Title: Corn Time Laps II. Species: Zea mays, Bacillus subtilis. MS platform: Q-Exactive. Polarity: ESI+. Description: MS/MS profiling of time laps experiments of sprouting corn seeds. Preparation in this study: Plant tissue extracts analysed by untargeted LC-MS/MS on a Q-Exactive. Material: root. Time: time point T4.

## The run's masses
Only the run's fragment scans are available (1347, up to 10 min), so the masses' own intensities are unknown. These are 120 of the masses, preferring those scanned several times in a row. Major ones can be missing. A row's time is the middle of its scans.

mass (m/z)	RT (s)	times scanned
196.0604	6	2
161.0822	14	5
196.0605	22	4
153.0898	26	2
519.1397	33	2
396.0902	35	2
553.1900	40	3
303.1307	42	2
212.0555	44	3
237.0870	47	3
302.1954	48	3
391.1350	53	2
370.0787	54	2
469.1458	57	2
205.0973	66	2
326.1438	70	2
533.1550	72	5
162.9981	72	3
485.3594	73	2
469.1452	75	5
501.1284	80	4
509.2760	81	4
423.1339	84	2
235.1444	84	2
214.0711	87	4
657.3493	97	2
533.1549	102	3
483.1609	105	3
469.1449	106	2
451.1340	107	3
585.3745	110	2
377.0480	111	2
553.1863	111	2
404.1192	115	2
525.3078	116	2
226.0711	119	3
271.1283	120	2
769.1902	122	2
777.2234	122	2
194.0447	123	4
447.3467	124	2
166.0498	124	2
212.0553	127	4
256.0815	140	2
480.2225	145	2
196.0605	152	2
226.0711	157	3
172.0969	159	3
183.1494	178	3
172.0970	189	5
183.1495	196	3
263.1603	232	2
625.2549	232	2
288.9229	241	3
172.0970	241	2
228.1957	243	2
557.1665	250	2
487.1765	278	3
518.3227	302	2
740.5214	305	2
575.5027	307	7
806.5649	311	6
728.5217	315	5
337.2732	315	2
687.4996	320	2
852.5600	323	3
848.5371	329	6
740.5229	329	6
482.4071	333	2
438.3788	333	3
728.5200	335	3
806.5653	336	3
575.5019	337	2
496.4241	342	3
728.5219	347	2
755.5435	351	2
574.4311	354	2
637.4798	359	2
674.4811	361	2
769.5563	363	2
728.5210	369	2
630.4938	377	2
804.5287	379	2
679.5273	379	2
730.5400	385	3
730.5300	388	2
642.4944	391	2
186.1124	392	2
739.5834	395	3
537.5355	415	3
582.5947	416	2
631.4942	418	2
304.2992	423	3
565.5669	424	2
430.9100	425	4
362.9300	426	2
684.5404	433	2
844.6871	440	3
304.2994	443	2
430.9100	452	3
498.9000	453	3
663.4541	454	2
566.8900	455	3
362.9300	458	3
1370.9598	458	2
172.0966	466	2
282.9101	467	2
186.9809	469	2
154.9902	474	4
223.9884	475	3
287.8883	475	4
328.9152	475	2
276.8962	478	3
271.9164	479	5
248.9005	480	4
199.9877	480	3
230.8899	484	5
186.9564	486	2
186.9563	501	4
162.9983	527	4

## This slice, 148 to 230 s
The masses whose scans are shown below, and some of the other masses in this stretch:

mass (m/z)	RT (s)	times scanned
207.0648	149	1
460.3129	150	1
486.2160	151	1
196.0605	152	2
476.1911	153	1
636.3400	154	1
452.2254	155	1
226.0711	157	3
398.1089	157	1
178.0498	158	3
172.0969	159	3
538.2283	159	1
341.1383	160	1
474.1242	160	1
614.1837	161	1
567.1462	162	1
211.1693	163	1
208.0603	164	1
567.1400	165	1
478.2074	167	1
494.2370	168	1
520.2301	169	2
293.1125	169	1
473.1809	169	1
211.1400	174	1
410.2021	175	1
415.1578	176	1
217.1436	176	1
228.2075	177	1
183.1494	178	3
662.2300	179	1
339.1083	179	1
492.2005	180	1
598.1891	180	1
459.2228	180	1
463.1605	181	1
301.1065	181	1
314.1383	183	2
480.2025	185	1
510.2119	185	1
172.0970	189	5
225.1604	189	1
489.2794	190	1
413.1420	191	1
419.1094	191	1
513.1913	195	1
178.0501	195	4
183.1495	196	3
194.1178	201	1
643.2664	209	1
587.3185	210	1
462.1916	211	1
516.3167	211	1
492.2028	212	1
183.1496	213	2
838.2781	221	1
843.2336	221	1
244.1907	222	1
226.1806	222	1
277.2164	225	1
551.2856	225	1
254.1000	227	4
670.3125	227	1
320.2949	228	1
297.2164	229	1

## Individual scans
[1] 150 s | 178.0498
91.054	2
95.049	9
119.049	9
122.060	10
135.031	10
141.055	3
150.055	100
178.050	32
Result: Ion formula C9H8NO3+; adduct and structure open.
Assigned peaks:
- m/z 178.050 C9H8NO3+ precursor
- m/z 150.055 C8H8NO2+
- m/z 135.031 C7H5NO2+•
- m/z 122.060 C7H8NO+
- m/z 119.049 C8H7O+
- m/z 95.049 C6H7O+

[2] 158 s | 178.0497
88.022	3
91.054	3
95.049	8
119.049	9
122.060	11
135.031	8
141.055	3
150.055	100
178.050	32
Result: Ion formula C9H8NO3+; adduct and structure open.
Assigned peaks:
- m/z 178.050 C9H8NO3+ precursor
- m/z 150.055 C8H8NO2+
- m/z 122.060 C7H8NO+
- m/z 119.049 C8H7O+
- m/z 95.049 C6H7O+

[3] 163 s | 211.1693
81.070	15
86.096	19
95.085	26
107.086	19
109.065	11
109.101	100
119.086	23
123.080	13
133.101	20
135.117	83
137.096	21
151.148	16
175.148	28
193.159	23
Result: Formula only (level 4): ion C13H23O2+; adduct uncertain.
Assigned peaks:
- m/z 193.159 C13H21O+
- m/z 175.148 C13H19+
- m/z 151.148 C11H19+
- m/z 137.096 C9H13O+
- m/z 135.117 C10H15+
- m/z 133.101 C10H13+
- m/z 123.080 C8H11O+
- m/z 109.101 C8H13+
- m/z 109.065 C7H9O+
- m/z 107.086 C8H11+
- m/z 95.085 C7H11+
- m/z 81.070 C6H9+

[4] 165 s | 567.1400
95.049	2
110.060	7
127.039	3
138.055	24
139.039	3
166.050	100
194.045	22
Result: Tentative formulas, best first: C31H23N2O9+, score 0.14. By mass alone: 138.055 C7H8NO2+.

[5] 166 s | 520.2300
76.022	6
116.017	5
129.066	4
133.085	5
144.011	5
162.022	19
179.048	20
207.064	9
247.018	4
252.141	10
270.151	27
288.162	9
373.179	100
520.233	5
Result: Ion C22H38N3O9S+, likely [M+H]+ of C22H37N3O9S; structure open. Likely class: Carboxylic acids and derivatives.
Assigned peaks:
- m/z 520.233 C22H38N3O9S+ precursor
- m/z 373.179 C17H29N2O5S+
- m/z 288.162 C14H26NO3S+
- m/z 270.151 C14H24NO2S+
- m/z 252.141 C14H22NOS+
- m/z 207.064 C11H11O4+
- m/z 179.048 C5H11N2O3S+
- m/z 162.022 C5H8NO3S+
- m/z 144.011 C5H6NO2S+
- m/z 133.085 C6H13O3+
- m/z 116.017 C4H6NOS+
- m/z 76.022 C2H6NS+

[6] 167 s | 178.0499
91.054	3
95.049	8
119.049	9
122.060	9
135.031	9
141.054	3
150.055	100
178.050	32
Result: Ion C9H8NO3+, likely [M+H]+ of C9H7NO3; structure open.
Assigned peaks:
- m/z 178.050 C9H8NO3+ precursor
- m/z 150.055 C8H8NO2+
- m/z 122.060 C7H8NO+
- m/z 119.049 C8H7O+
- m/z 95.049 C6H7O+
Chance of each structure for C9H7NO3 [M+H]+:
- 5-Methoxyisatin, COc1ccc2c(c1)C(=O)C(=O)N2 18%
- something else 82%

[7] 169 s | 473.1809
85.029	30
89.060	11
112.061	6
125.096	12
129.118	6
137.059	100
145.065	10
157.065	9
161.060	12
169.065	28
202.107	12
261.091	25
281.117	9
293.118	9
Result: Ion formula C25H29O9+; adduct and structure open.
Assigned peaks:
- m/z 293.118 C19H17O3+
- m/z 281.117 C18H17O3+
- m/z 261.091 C18H13O2+
- m/z 169.065 C12H9O+
- m/z 161.060 C10H9O2+
- m/z 157.065 C11H9O+
- m/z 145.065 C10H9O+
- m/z 137.059 C8H9O2+
- m/z 125.096 C8H13O+
- m/z 89.060 C4H9O2+
- m/z 85.029 C4H5O2+

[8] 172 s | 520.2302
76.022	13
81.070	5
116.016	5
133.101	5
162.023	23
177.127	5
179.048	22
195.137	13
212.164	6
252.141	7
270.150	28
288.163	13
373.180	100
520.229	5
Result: Ion C22H38N3O9S+, likely [M+H]+ of C22H37N3O9S; structure open. Likely class: Carboxylic acids and derivatives.
Assigned peaks:
- m/z 520.229 C22H38N3O9S+ precursor
- m/z 373.180 C17H29N2O5S+
- m/z 288.163 C14H26NO3S+
- m/z 252.141 C14H22NOS+
- m/z 212.164 C12H22NO2+
- m/z 195.137 C12H19O2+
- m/z 179.048 C5H11N2O3S+
- m/z 177.127 C12H17O+
- m/z 162.023 C5H8NO3S+
- m/z 133.101 C10H13+
- m/z 116.016 C4H6NOS+
- m/z 81.070 C6H9+
- m/z 76.022 C2H6NS+

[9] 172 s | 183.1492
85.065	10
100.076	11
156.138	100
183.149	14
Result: Ion C10H19N2O+, likely [M+H]+ of C10H18N2O; structure open.
Assigned peaks:
- m/z 183.149 C10H19N2O+ precursor
- m/z 156.138 C9H18NO+
- m/z 100.076 C5H10NO+
- m/z 85.065 C5H9O+

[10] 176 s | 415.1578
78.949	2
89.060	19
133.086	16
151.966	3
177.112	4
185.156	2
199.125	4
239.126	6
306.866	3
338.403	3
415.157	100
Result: Ion C17H28NaO10+, likely [M+Na]+ of C17H28O10; structure open. This ion alone may not settle the call.
Assigned peaks:
- m/z 415.157 C17H28NaO10+ precursor
- m/z 239.126 C11H20NaO4+
- m/z 177.112 C8H17O4+
- m/z 133.086 C6H13O3+
- m/z 89.060 C4H9O2+

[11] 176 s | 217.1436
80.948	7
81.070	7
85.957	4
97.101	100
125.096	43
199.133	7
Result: Ion formula C11H21O4+; adduct and structure open.
Assigned peaks:
- m/z 199.133 C11H19O3+
- m/z 125.096 C8H13O+
- m/z 97.101 C7H13+
- m/z 81.070 C6H9+

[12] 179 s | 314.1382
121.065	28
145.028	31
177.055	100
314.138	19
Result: Ion formula C18H20NO4+; adduct and structure open. Likely class: Phenols.
Assigned peaks:
- m/z 314.138 C18H20NO4+ precursor
- m/z 177.055 C10H9O3+
- m/z 145.028 C9H5O2+
- m/z 121.065 C8H9O+

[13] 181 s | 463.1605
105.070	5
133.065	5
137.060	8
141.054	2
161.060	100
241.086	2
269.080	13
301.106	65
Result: Best ion formula, uncertain: C23H27O10+.
Assigned peaks:
- m/z 301.106 C17H17O5+
- m/z 269.080 C16H13O4+
- m/z 161.060 C10H9O2+
- m/z 137.060 C8H9O2+
- m/z 133.065 C9H9O+
- m/z 105.070 C8H9+

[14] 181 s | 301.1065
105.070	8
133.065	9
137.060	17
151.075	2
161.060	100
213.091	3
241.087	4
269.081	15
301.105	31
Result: Precursor ion composition C17H17O5+; no structure assigned.
Assigned peaks:
- m/z 301.105 C17H17O5+ precursor
- m/z 269.081 C16H13O4+
- m/z 241.087 C15H13O3+
- m/z 161.060 C10H9O2+
- m/z 137.060 C8H9O2+
- m/z 133.065 C9H9O+
- m/z 105.070 C8H9+

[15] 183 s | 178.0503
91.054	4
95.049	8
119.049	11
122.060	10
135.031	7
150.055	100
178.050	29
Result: Ion C9H8NO3+, likely [M+H]+ of C9H7NO3; structure open.
Assigned peaks:
- m/z 178.050 C9H8NO3+ precursor
- m/z 150.055 C8H8NO2+
- m/z 122.060 C7H8NO+
- m/z 119.049 C8H7O+
- m/z 95.049 C6H7O+
Chance of each structure for C9H7NO3 [M+H]+:
- 5-Methoxyisatin, COc1ccc2c(c1)C(=O)C(=O)N2 18%
- something else 82%

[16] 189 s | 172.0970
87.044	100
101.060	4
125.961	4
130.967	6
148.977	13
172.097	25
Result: Ion formula C8H14NO3+; adduct and structure open. Possibly formed in the source.
Assigned peaks:
- m/z 172.097 C8H14NO3+ precursor
- m/z 87.044 C4H7O2+

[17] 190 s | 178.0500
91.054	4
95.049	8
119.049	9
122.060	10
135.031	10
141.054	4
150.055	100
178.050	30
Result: Ion C9H8NO3+, likely [M+H]+ of C9H7NO3; structure open.
Assigned peaks:
- m/z 178.050 C9H8NO3+ precursor
- m/z 150.055 C8H8NO2+
- m/z 122.060 C7H8NO+
- m/z 119.049 C8H7O+
- m/z 95.049 C6H7O+
- m/z 91.054 C7H7+
Chance of each structure for C9H7NO3 [M+H]+:
- 5-Methoxyisatin, COc1ccc2c(c1)C(=O)C(=O)N2 18%
- something else 82%

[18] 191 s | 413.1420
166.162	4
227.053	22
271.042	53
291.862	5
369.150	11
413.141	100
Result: Ion C17H26NaO10+, likely [M+Na]+ of C17H26O10; structure open.
Assigned peaks:
- m/z 413.141 C17H26NaO10+ precursor
- m/z 369.150 C16H26NaO8+
- m/z 271.042 C9H12NaO8+
- m/z 227.053 C8H12NaO6+

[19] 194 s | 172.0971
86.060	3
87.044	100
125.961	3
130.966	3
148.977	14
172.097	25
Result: Ion formula C8H14NO3+; adduct and structure open. Possibly formed in the source.
Assigned peaks:
- m/z 172.097 C8H14NO3+ precursor
- m/z 87.044 C4H7O2+

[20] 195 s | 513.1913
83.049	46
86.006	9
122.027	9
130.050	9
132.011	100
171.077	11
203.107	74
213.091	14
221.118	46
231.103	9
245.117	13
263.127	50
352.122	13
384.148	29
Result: Precursor loses C5H7NO3 to 384.148. By mass alone: 130.050 C5H8NO3+, 83.049 C5H7O+.

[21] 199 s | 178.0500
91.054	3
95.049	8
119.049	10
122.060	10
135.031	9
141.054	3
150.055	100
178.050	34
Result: Ion formula C9H8NO3+; adduct and structure open.
Assigned peaks:
- m/z 178.050 C9H8NO3+ precursor
- m/z 150.055 C8H8NO2+
- m/z 122.060 C7H8NO+
- m/z 119.049 C8H7O+
- m/z 95.049 C6H7O+

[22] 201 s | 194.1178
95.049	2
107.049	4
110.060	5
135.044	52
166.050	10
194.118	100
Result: Ion formula C11H16NO2+; adduct and structure open.
Assigned peaks:
- m/z 194.118 C11H16NO2+ precursor
- m/z 135.044 C8H7O2+
- m/z 110.060 C6H8NO+
- m/z 107.049 C7H7O+
- m/z 95.049 C6H7O+

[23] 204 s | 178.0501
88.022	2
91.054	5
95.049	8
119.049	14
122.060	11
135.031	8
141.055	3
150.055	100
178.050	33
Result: Ion formula C9H8NO3+; adduct and structure open.
Assigned peaks:
- m/z 178.050 C9H8NO3+ precursor
- m/z 150.055 C8H8NO2+
- m/z 122.060 C7H8NO+
- m/z 119.049 C8H7O+
- m/z 95.049 C6H7O+
- m/z 91.054 C7H7+

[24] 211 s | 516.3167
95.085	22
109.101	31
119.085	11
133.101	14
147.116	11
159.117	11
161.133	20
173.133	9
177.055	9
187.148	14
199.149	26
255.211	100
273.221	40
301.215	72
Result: Ion C26H46NO9+, likely [M+NH4]+ of C26H42O9; structure open.
Assigned peaks:
- m/z 273.221 C19H29O+
- m/z 255.211 C19H27+
- m/z 199.149 C15H19+
- m/z 187.148 C14H19+
- m/z 177.055 C10H9O3+
- m/z 173.133 C13H17+
- m/z 161.133 C12H17+
- m/z 159.117 C12H15+
- m/z 147.116 C11H15+
- m/z 133.101 C10H13+
- m/z 119.085 C9H11+
- m/z 109.101 C8H13+
- m/z 95.085 C7H11+

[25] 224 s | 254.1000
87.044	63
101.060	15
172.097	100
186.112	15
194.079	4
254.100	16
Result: [M+Na]+ of C10H17NO5; best candidate, uncertain: 2-[acetyl(2-acetyloxyethyl)amino]ethyl acetate, CC(=O)OCCN(CCOC(C)=O)C(C)=O. Likely class: Carboxylic acids and derivatives.
Assigned peaks:
- m/z 254.100 C10H17NNaO5+ precursor
- m/z 194.079 C8H13NNaO3+
- m/z 186.112 C9H16NO3+
- m/z 172.097 C8H14NO3+
- m/z 101.060 C5H9O2+
- m/z 87.044 C4H7O2+
Chance of each structure for C10H17NO5 [M+Na]+:
- 2-[acetyl(2-acetyloxyethyl)amino]ethyl acetate, CC(=O)OCCN(CCOC(C)=O)C(C)=O 65%
- something else 35%

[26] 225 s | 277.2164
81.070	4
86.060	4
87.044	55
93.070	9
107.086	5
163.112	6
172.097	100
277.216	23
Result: Ion formula C18H29O2+; adduct and structure open. This scan alone may not settle the call. Some main peaks are unassigned, so the spectrum may be mixed.

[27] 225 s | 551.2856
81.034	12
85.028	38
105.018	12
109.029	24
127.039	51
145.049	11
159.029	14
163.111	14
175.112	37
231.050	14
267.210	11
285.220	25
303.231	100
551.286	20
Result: Ion C29H43O10+, likely [M+H]+ of C29H42O10; structure open. Likely class: Prenol lipids.
Assigned peaks:
- m/z 551.286 C29H43O10+ precursor
- m/z 303.231 C20H31O2+
- m/z 267.210 C20H27+
- m/z 231.050 C9H11O7+
- m/z 175.112 C12H15O+
- m/z 163.111 C11H15O+
- m/z 159.029 C6H7O5+
- m/z 145.049 C6H9O4+
- m/z 127.039 C6H7O3+
- m/z 109.029 C6H5O2+
- m/z 105.018 C3H5O4+
- m/z 85.028 C4H5O2+
- m/z 81.034 C5H5O+

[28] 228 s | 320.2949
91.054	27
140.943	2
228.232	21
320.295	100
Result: Ion formula C21H38NO+; adduct and structure open. Likely class: Benzene and substituted derivatives.
Assigned peaks:
- m/z 320.295 C21H38NO+ precursor
- m/z 228.232 C14H30NO+
- m/z 91.054 C7H7+

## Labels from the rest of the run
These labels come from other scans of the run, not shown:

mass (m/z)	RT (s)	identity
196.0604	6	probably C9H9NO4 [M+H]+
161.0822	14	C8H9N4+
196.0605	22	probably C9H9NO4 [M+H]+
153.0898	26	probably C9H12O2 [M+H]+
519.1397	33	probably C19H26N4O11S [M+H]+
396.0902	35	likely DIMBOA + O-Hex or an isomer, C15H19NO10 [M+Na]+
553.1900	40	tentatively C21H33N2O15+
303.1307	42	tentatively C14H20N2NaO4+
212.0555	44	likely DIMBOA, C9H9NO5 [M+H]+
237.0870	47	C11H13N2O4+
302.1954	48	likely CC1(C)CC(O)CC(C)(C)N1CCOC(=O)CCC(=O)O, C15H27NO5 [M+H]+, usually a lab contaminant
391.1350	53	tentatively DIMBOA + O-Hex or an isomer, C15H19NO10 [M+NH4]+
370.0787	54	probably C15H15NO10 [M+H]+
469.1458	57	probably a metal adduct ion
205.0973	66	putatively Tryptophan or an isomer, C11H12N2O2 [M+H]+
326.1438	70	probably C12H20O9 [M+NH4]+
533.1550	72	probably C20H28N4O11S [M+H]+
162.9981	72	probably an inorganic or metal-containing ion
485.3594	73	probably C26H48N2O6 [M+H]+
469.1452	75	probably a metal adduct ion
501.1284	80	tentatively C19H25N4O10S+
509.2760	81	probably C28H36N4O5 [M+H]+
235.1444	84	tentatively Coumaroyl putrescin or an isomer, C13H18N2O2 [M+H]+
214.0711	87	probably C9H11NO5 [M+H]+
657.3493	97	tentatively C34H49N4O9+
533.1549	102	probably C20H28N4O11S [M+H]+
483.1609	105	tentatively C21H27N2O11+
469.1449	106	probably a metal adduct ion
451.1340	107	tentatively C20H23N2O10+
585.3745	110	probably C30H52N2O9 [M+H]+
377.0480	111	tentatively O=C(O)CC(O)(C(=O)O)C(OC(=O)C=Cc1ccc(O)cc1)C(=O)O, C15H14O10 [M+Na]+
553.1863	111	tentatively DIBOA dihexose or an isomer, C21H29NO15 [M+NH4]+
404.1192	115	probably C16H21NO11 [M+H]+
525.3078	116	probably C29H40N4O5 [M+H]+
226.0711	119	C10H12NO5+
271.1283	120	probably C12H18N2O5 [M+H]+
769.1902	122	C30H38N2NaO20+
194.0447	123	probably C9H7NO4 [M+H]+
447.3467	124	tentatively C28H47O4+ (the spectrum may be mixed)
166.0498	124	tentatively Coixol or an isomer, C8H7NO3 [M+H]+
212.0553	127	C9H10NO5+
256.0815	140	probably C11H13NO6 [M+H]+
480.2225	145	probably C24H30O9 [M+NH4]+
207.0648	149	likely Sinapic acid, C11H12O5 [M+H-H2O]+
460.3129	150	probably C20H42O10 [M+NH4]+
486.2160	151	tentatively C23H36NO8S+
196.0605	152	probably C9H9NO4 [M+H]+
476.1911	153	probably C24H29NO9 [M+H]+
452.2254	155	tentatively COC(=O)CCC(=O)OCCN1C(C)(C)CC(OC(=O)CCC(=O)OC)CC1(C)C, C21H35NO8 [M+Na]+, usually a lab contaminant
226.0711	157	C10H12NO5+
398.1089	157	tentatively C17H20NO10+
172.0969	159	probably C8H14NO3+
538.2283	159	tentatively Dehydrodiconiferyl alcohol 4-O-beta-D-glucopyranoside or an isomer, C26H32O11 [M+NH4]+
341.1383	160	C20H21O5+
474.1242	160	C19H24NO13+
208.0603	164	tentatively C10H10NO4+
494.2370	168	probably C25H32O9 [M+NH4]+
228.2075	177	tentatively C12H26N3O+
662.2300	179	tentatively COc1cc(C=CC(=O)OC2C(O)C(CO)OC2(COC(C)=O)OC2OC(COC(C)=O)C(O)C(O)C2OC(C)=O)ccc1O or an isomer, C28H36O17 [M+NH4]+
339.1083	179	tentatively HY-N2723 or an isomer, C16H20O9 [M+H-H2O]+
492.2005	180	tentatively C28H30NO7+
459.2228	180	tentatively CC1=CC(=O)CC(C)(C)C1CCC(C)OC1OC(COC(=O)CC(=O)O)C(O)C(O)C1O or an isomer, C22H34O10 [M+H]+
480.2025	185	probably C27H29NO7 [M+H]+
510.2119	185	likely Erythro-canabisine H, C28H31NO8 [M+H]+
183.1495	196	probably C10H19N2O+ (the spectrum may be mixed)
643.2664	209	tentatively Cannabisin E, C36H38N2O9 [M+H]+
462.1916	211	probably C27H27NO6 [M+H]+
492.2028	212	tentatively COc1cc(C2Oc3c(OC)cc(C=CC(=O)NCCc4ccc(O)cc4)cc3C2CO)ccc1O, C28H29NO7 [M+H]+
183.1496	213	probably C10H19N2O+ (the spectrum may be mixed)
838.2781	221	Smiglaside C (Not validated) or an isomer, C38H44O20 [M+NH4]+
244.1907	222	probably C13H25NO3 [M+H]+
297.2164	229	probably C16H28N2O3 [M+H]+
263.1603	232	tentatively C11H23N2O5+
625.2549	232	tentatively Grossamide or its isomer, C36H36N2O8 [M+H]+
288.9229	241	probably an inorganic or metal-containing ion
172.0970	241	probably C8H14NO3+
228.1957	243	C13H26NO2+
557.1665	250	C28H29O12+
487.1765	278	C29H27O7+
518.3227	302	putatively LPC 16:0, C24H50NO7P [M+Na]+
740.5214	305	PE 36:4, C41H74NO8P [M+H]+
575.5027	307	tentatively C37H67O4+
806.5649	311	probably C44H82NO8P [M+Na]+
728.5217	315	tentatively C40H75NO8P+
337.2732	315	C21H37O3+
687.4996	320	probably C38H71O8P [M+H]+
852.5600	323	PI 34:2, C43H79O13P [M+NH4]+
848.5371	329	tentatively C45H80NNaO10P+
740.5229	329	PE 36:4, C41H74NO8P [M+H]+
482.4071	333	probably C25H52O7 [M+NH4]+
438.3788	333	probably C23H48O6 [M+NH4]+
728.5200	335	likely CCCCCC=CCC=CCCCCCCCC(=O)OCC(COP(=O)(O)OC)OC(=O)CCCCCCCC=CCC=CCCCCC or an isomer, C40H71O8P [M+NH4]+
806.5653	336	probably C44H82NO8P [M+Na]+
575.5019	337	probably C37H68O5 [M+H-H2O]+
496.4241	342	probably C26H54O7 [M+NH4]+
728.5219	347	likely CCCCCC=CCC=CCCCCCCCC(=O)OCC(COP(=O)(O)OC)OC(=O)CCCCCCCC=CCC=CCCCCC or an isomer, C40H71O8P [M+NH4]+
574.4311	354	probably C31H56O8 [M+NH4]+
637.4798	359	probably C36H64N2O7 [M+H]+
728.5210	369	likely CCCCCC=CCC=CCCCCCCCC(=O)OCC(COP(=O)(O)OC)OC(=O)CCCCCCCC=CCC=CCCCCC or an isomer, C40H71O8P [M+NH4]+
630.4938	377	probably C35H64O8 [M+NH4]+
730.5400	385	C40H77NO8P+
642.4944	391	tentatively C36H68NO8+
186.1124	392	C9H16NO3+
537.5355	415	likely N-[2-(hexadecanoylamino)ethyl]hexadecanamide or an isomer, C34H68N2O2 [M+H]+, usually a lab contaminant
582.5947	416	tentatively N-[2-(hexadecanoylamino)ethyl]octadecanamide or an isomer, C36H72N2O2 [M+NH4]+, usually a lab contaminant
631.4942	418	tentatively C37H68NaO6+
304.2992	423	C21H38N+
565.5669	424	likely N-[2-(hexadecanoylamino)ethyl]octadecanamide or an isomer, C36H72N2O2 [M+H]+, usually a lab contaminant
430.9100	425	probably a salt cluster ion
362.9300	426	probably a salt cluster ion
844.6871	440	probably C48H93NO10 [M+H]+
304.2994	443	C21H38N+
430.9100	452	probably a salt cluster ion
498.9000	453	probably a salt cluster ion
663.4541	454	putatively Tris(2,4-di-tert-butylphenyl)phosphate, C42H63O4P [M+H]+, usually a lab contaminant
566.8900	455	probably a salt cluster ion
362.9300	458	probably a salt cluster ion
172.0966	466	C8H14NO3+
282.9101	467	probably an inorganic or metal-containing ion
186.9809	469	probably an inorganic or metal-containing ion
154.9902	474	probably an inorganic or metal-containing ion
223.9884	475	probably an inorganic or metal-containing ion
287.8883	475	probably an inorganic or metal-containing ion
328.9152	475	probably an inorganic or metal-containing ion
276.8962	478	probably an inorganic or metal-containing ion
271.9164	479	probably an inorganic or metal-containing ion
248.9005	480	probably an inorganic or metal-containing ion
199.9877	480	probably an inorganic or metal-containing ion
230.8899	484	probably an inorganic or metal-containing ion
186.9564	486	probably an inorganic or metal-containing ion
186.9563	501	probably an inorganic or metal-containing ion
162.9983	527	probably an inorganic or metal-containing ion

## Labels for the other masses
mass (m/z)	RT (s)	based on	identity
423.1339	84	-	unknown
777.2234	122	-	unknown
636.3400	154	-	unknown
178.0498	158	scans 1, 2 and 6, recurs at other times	probably C9H7NO3 [M+H]+ (perhaps background, or a peak's tail)
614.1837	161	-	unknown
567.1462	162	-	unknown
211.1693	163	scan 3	C13H23O2+
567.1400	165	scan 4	unknown
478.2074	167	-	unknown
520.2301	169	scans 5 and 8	probably C22H37N3O9S [M+H]+
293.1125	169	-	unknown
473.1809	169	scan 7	C25H29O9+
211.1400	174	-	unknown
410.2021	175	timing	probably [M+NH4]+ of the molecule that gives 415.1578 (C17H28O10)
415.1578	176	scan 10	probably C17H28O10 [M+Na]+
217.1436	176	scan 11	C11H21O4+
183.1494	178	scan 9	probably C10H18N2O [M+H]+
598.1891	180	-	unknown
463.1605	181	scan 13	tentatively C23H27O10+
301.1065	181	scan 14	C17H17O5+
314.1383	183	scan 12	C18H20NO4+
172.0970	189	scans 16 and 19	probably C8H14NO3+
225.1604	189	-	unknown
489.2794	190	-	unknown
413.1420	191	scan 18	probably C17H26O10 [M+Na]+
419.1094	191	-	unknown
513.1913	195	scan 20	unknown
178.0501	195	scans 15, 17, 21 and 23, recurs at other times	probably C9H7NO3 [M+H]+ (perhaps background, or a peak's tail)
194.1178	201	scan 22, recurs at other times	C11H16NO2+ (perhaps background, or a peak's tail)
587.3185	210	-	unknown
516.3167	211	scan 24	probably C26H42O9 [M+NH4]+
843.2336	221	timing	probably [M+Na]+ of the molecule that gives 838.2781 (Smiglaside C (Not validated) or an isomer)
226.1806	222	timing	probably [M+H-H2O]+ of the molecule that gives 244.1907 (C13H25NO3)
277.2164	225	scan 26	probably C18H29O2+ (the spectrum may be mixed)
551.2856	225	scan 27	probably C29H42O10 [M+H]+
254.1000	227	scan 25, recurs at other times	tentatively 2-[acetyl(2-acetyloxyethyl)amino]ethyl acetate, C10H17NO5 [M+Na]+, usually a lab contaminant (perhaps background, or a peak's tail)
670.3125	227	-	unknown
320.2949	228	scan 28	C21H38NO+
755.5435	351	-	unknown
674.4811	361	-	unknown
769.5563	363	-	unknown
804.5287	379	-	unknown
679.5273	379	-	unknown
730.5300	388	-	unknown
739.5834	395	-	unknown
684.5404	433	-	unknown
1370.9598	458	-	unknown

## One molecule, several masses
- At 176 s, 2 masses probably come from one molecule, C17H28O10: 415.1578 [M+Na]+ and 410.2021 [M+NH4]+.
- At 221 s, 2 masses probably come from one molecule, Smiglaside C (Not validated) or an isomer (C38H44O20): 838.2781 [M+NH4]+ and 843.2336 [M+Na]+.
- At 222 s, 2 masses probably come from one molecule, C13H25NO3: 244.1907 [M+H]+ and 226.1806 [M+H-H2O]+.